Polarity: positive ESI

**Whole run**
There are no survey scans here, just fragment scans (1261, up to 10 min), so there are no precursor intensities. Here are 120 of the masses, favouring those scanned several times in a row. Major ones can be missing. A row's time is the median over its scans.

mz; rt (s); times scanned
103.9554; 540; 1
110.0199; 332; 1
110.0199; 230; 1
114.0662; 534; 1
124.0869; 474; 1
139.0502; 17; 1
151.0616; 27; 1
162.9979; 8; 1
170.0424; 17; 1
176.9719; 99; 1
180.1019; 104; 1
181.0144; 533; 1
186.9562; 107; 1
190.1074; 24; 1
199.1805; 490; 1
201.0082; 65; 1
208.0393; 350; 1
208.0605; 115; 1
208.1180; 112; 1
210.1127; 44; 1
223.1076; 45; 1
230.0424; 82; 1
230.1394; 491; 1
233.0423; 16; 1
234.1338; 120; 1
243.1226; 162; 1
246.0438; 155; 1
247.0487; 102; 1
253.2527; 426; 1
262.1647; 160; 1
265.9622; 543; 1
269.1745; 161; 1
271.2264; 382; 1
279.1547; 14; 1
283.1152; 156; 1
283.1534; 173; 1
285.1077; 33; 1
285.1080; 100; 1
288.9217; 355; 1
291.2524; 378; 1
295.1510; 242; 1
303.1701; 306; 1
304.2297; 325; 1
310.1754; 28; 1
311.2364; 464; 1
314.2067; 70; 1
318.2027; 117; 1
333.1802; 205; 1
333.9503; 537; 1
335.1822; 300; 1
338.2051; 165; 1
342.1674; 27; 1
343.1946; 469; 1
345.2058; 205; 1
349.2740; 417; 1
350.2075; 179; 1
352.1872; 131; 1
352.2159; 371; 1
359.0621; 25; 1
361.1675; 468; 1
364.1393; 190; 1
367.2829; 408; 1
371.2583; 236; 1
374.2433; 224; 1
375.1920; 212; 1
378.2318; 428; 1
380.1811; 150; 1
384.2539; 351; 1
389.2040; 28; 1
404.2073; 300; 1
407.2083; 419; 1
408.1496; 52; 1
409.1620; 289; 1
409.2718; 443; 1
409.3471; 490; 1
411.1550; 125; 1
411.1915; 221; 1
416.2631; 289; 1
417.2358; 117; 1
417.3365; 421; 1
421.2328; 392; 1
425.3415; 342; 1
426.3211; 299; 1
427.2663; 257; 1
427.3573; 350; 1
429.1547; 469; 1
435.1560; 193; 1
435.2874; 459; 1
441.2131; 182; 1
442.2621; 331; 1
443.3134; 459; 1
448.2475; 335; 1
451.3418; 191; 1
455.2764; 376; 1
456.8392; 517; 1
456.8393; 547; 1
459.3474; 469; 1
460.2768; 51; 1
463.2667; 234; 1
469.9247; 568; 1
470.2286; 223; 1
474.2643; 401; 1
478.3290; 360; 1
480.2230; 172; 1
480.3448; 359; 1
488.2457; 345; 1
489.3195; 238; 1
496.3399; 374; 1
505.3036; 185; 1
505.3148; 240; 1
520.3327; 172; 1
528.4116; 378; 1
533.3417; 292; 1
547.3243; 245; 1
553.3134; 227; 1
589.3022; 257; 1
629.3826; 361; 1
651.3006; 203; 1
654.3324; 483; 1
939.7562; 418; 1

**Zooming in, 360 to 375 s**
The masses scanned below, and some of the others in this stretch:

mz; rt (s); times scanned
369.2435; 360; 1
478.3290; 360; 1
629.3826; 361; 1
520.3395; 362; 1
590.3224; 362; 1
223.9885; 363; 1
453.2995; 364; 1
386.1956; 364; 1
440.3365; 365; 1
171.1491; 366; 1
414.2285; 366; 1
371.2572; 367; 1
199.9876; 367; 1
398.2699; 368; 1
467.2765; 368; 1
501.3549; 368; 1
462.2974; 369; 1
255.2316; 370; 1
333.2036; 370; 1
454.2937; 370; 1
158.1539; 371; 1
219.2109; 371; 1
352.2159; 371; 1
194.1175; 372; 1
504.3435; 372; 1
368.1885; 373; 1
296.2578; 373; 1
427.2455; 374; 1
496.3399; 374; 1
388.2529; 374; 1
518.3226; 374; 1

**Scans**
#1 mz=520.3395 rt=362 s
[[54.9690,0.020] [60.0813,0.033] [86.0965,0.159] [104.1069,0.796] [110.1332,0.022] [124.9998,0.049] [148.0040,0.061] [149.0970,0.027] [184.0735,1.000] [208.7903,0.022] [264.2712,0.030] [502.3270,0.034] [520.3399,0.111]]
Fragments are those of a lysophosphatidylcholine. Mass fits LPC 18:2, C26H50NO7P, as [M+H]+. Double-bond position and branching are not determined.
Peak formulas, by exact mass: 86.0965: C5H12N+; 104.1069: C5H14NO+; 124.9998: C2H6O4P+; 184.0735: C5H15NO4P+; 520.3399: precursor

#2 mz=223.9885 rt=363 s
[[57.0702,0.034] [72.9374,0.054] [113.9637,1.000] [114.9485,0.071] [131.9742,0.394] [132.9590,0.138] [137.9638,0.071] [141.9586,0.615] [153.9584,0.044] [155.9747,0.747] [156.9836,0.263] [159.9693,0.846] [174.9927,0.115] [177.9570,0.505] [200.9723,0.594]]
Likely inorganic or metal-containing ion. Estimated probability 0.80.

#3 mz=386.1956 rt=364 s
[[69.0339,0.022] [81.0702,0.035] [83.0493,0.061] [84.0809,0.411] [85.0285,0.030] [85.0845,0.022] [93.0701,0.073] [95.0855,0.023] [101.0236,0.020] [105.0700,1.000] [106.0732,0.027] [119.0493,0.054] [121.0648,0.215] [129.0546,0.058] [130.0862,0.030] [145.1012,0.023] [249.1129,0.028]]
Best ion formula, uncertain: C22H28NO5+. Estimated probability 0.78.
Peak formulas, by exact mass: 83.0493: C5H7O+; 93.0701: C7H9+; 105.0700: C8H9+; 119.0493: C8H7O+; 121.0648: C8H9O+; 129.0546: C6H9O3+

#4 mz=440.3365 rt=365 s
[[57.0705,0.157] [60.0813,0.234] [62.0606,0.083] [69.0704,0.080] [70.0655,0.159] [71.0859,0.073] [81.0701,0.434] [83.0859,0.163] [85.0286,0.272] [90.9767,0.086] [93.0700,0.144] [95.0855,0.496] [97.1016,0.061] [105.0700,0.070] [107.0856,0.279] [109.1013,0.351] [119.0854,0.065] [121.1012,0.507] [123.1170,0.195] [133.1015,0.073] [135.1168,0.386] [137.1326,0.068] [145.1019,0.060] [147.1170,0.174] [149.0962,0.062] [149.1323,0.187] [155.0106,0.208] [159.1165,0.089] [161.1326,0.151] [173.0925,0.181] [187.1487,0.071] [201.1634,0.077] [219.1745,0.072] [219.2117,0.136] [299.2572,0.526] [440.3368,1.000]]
CAR 18:2;O, C25H45NO5, [M+H]+; acylcarnitine by its class-specific fragments.
Peak formulas, by exact mass: 57.0705: C4H9+; 60.0813: C3H10N+; 62.0606: C2H8NO+; 69.0704: C5H9+; 70.0655: C4H8N+; 71.0859: C5H11+; 81.0701: C6H9+; 83.0859: C6H11+; 85.0286: C4H5O2+; 93.0700: C7H9+; 95.0855: C7H11+; 97.1016: C7H13+; 105.0700: C8H9+; 107.0856: C8H11+; 109.1013: C8H13+; 119.0854: C9H11+; 121.1012: C9H13+; 123.1170: C9H15+; 133.1015: C10H13+; 135.1168: C10H15+; 137.1326: C10H17+; 145.1019: C11H13+; 147.1170: C11H15+; 149.0962: C10H13O+; 149.1323: C11H17+; 159.1165: C12H15+; 161.1326: C12H17+; 187.1487: C14H19+; 201.1634: C15H21+; 219.1745: C15H23O+; 219.2117: C16H27+; 299.2572: C18H35O3+; 440.3368: precursor

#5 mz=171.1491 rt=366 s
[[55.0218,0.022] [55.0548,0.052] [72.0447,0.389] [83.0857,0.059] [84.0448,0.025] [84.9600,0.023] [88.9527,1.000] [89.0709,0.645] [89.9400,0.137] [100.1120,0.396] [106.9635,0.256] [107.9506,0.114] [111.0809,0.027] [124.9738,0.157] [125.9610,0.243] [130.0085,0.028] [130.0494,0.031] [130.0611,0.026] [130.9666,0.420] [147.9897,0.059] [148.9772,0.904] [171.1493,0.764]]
Likely formula C9H18N2O ([M+H]+, ion C9H19N2O+). Much of the strong signal is not assigned to this ion.

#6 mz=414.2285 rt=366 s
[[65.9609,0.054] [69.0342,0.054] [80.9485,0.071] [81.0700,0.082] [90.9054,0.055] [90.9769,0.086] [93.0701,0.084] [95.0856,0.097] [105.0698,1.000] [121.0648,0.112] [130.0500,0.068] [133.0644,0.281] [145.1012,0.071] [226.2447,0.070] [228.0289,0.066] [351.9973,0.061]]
Best ion formula, uncertain: C24H32NO5+. This scan alone may not settle the call. Estimated probability 0.60.
Peak formulas, by exact mass: 69.0342: C4H5O+; 81.0700: C6H9+; 93.0701: C7H9+; 95.0856: C7H11+; 105.0698: C8H9+; 121.0648: C8H9O+; 130.0500: C5H8NO3+; 133.0644: C9H9O+; 145.1012: C11H13+

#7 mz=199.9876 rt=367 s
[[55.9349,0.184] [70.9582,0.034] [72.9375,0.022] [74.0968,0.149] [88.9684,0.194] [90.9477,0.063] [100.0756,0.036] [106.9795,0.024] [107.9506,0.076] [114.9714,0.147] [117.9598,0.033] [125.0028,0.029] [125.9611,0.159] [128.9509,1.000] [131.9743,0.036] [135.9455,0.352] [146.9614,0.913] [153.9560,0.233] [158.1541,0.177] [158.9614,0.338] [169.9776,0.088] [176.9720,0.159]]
Likely inorganic or metal-containing ion. Estimated probability 0.80.

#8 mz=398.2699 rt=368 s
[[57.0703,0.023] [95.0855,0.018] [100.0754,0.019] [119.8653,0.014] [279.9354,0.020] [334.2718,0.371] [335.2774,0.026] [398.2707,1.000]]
Best ion formula, uncertain: C20H41NNaO3S+. This ion alone may not settle the call. Estimated probability 0.66.
Peak formulas, by exact mass: 57.0703: C4H9+; 95.0855: C7H11+; 100.0754: C5H10NO+; 334.2718: C19H37NNaO2+ (CH4OS lost); 398.2707: precursor

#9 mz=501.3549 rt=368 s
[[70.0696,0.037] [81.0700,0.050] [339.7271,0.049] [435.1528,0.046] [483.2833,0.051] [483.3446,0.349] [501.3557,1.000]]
Best ion formula, uncertain: C29H50NaO5+. Estimated probability 0.72.
Peak formulas, by exact mass: 81.0700: C6H9+; 483.3446: C29H48NaO4+ (H2O lost); 501.3557: precursor
Candidates for C29H50O5 [M+Na]+, with the chance of each: 0.16 CCC(C(C)C)C(O)C(O)C(C)C1CCC2C3CC(=O)C4(O)CC(O)CCC4(C)C3CCC12C; 0.84 something else

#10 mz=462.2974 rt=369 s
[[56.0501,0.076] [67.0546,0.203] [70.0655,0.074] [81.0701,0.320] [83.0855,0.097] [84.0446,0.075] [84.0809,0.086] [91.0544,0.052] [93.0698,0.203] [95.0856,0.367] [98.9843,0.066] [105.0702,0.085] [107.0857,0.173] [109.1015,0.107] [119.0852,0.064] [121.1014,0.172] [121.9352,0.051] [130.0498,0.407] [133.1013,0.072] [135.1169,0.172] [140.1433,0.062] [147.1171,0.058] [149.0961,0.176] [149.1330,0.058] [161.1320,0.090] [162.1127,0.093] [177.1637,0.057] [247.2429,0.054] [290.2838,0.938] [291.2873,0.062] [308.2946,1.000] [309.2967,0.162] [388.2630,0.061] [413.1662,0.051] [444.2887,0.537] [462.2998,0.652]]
Probably LPE O-18:3, C23H44NO6P, as [M+H]+. Estimated probability 0.82.
Peak formulas, by exact mass: 56.0501: C3H6N+; 67.0546: C5H7+; 70.0655: C4H8N+; 81.0701: C6H9+; 83.0855: C6H11+; 84.0446: C4H6NO+; 84.0809: C5H10N+; 91.0544: C7H7+; 93.0698: C7H9+; 95.0856: C7H11+; 98.9843: H4O4P+; 105.0702: C8H9+; 107.0857: C8H11+; 109.1015: C8H13+; 119.0852: C9H11+; 121.1014: C9H13+; 130.0498: C5H8NO3+; 133.1013: C10H13+; 135.1169: C10H15+; 140.1433: C9H18N+; 147.1171: C11H15+; 149.0961: C10H13O+; 149.1330: C11H17+; 161.1320: C12H17+; 162.1127: C7H16NO3+; 177.1637: C13H21+; 247.2429: C18H31+; 290.2838: C20H36N+; 308.2946: C20H38NO+; 388.2630: C20H39NO4P+ (C3H6O2 lost); 444.2887: C23H43NO5P+ (H2O lost); 462.2998: precursor

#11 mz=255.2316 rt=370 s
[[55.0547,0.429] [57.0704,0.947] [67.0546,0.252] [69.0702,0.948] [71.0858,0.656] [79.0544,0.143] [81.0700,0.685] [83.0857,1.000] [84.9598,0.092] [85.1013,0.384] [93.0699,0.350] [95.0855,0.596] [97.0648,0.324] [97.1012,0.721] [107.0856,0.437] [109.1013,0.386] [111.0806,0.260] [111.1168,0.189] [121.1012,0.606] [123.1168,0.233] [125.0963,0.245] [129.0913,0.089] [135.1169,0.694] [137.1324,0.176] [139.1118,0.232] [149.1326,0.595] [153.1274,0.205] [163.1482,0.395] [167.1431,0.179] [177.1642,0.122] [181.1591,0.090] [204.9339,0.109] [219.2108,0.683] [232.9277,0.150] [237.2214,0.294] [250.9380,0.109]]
The ion is C16H31O2+. Estimated probability 1.00.
Peak formulas, by exact mass: 55.0547: C4H7+; 57.0704: C4H9+; 67.0546: C5H7+; 69.0702: C5H9+; 71.0858: C5H11+; 79.0544: C6H7+; 81.0700: C6H9+; 83.0857: C6H11+; 85.1013: C6H13+; 93.0699: C7H9+; 95.0855: C7H11+; 97.0648: C6H9O+; 97.1012: C7H13+; 107.0856: C8H11+; 109.1013: C8H13+; 111.0806: C7H11O+; 111.1168: C8H15+; 121.1012: C9H13+; 123.1168: C9H15+; 125.0963: C8H13O+; 129.0913: C7H13O2+; 135.1169: C10H15+; 137.1324: C10H17+; 139.1118: C9H15O+; 153.1274: C10H17O+; 167.1431: C11H19O+ (C5H12O lost); 177.1642: C13H21+; 181.1591: C12H21O+ (C4H10O lost); 219.2108: C16H27+ (2 H2O lost); 237.2214: C16H29O+ (H2O lost)

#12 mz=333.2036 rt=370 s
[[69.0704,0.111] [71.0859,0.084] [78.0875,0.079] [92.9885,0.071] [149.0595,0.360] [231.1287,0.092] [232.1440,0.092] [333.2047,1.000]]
Best ion formula, uncertain: C18H30NaO4+. This scan alone may not settle the call. Estimated probability 0.69.
Peak formulas, by exact mass: 69.0704: C5H9+; 71.0859: C5H11+; 149.0595: C9H9O2+; 333.2047: precursor
Candidates for C18H30O4 [M+Na]+, with the chance of each: 0.07 4-hydroxy-6-(2-hydroxytridecyl)-pyran-2-one, CCCCCCCCCCCC(O)Cc1cc(O)cc(=O)o1; 0.03 Hygrophorone C12, CCCCCCCCCCCCC(=O)C1(O)C(=O)C=CC1O; 0.90 something else

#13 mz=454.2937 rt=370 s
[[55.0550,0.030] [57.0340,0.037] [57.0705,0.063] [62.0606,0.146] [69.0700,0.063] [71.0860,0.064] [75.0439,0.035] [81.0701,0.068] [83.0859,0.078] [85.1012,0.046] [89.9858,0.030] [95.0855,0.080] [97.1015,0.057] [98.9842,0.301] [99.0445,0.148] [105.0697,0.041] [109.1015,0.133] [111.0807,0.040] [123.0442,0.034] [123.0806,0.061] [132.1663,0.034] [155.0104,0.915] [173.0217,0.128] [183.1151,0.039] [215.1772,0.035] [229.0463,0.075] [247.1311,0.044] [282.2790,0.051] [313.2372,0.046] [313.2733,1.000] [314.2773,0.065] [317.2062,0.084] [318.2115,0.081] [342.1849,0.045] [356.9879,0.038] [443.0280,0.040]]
Lipid: LPE 16:0 (C21H44NO7P, [M+H]+). The spectrum gives chain length, not branching or attachment site.
Peak formulas, by exact mass: 57.0705: C4H9+; 62.0606: C2H8NO+; 69.0700: C5H9+; 71.0860: C5H11+; 81.0701: C6H9+; 83.0859: C6H11+; 85.1012: C6H13+; 95.0855: C7H11+; 97.1015: C7H13+; 98.9842: H4O4P+; 99.0445: C5H7O2+; 105.0697: C8H9+; 109.1015: C8H13+; 123.0806: C8H11O+; 155.0104: C3H8O5P+; 173.0217: C3H10O6P+; 229.0463: C6H14O7P+; 282.2790: C18H36NO+; 313.2372: C18H33O4+; 313.2733: C19H37O3+

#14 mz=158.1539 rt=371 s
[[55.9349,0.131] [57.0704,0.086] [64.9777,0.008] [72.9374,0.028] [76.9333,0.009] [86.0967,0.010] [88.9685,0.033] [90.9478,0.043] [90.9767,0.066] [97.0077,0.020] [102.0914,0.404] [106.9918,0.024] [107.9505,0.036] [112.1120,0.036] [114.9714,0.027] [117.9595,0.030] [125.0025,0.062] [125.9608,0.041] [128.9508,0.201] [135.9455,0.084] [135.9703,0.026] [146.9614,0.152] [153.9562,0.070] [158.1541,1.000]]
Likely formula C9H19NO ([M+H]+, ion C9H20NO+).

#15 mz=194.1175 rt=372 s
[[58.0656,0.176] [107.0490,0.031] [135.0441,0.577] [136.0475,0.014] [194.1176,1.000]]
[M]+ of C11H16NO2; best candidate, uncertain: (4-carboxyphenyl)methyl-trimethylazanium, C[N+](C)(C)Cc1ccc(C(=O)O)cc1. Estimated probability 0.58.
Peak formulas, by exact mass: 58.0656: C3H8N+; 107.0490: C7H7O+ (C4H9NO lost); 135.0441: C8H7O2+ (C3H9N lost); 194.1176: precursor
Candidates for C11H16NO2 [M]+, with the chance of each: 0.58 (4-carboxyphenyl)methyl-trimethylazanium, C[N+](C)(C)Cc1ccc(C(=O)O)cc1; 0.06 (3-carboxyphenyl)methyl-trimethylazanium, C[N+](C)(C)Cc1cccc(C(=O)O)c1; 0.36 something else

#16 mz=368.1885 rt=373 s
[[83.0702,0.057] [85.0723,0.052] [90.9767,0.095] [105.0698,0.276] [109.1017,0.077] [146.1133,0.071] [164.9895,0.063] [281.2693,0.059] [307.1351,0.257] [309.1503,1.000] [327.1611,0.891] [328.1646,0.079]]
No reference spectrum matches. Formula: undetermined. By mass alone: 109.1017 C8H13+, 105.0698 C8H9+.

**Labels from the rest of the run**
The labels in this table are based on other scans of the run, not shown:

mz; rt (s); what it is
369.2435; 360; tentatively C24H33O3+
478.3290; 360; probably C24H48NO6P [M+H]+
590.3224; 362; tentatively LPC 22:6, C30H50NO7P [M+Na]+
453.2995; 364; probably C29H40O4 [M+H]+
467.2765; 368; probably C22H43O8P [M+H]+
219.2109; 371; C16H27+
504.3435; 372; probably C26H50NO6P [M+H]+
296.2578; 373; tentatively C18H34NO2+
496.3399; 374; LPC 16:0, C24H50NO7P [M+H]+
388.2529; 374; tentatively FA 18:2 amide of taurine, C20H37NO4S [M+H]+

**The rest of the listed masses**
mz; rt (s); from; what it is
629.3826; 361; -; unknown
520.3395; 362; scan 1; LPC 18:2, C26H50NO7P [M+H]+
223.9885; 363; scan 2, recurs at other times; probably an inorganic or metal-containing ion (perhaps background, or a peak's tail)
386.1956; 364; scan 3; tentatively C22H28NO5+
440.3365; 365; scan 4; CAR 18:2;O, C25H45NO5 [M+H]+
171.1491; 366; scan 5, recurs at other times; probably C9H18N2O [M+H]+ (the spectrum may be mixed) (perhaps background, or a peak's tail)
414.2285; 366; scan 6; tentatively C24H32NO5+
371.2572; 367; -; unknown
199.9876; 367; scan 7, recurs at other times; probably an inorganic or metal-containing ion (perhaps background, or a peak's tail)
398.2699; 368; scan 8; tentatively C20H41NNaO3S+
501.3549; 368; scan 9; tentatively C29H50NaO5+
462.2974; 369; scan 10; likely LPE O-18:3, C23H44NO6P [M+H]+
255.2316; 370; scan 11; C16H31O2+
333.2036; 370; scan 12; tentatively C18H30NaO4+
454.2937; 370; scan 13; LPE 16:0, C21H44NO7P [M+H]+
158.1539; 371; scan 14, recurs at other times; probably C9H19NO [M+H]+ (perhaps background, or a peak's tail)
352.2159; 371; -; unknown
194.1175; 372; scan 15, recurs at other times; tentatively (4-carboxyphenyl)methyl-trimethylazanium, C11H16NO2 [M]+, usually a lab contaminant (perhaps background, or a peak's tail)
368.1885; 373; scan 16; unknown
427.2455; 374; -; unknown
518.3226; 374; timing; probably [M+Na]+ of the molecule that gives 496.3399 (LPC 16:0)

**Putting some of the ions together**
- At 374 s, 2 masses probably come from one molecule, LPC 16:0 (C24H50NO7P): 496.3399 [M+H]+ and 518.3226 [M+Na]+.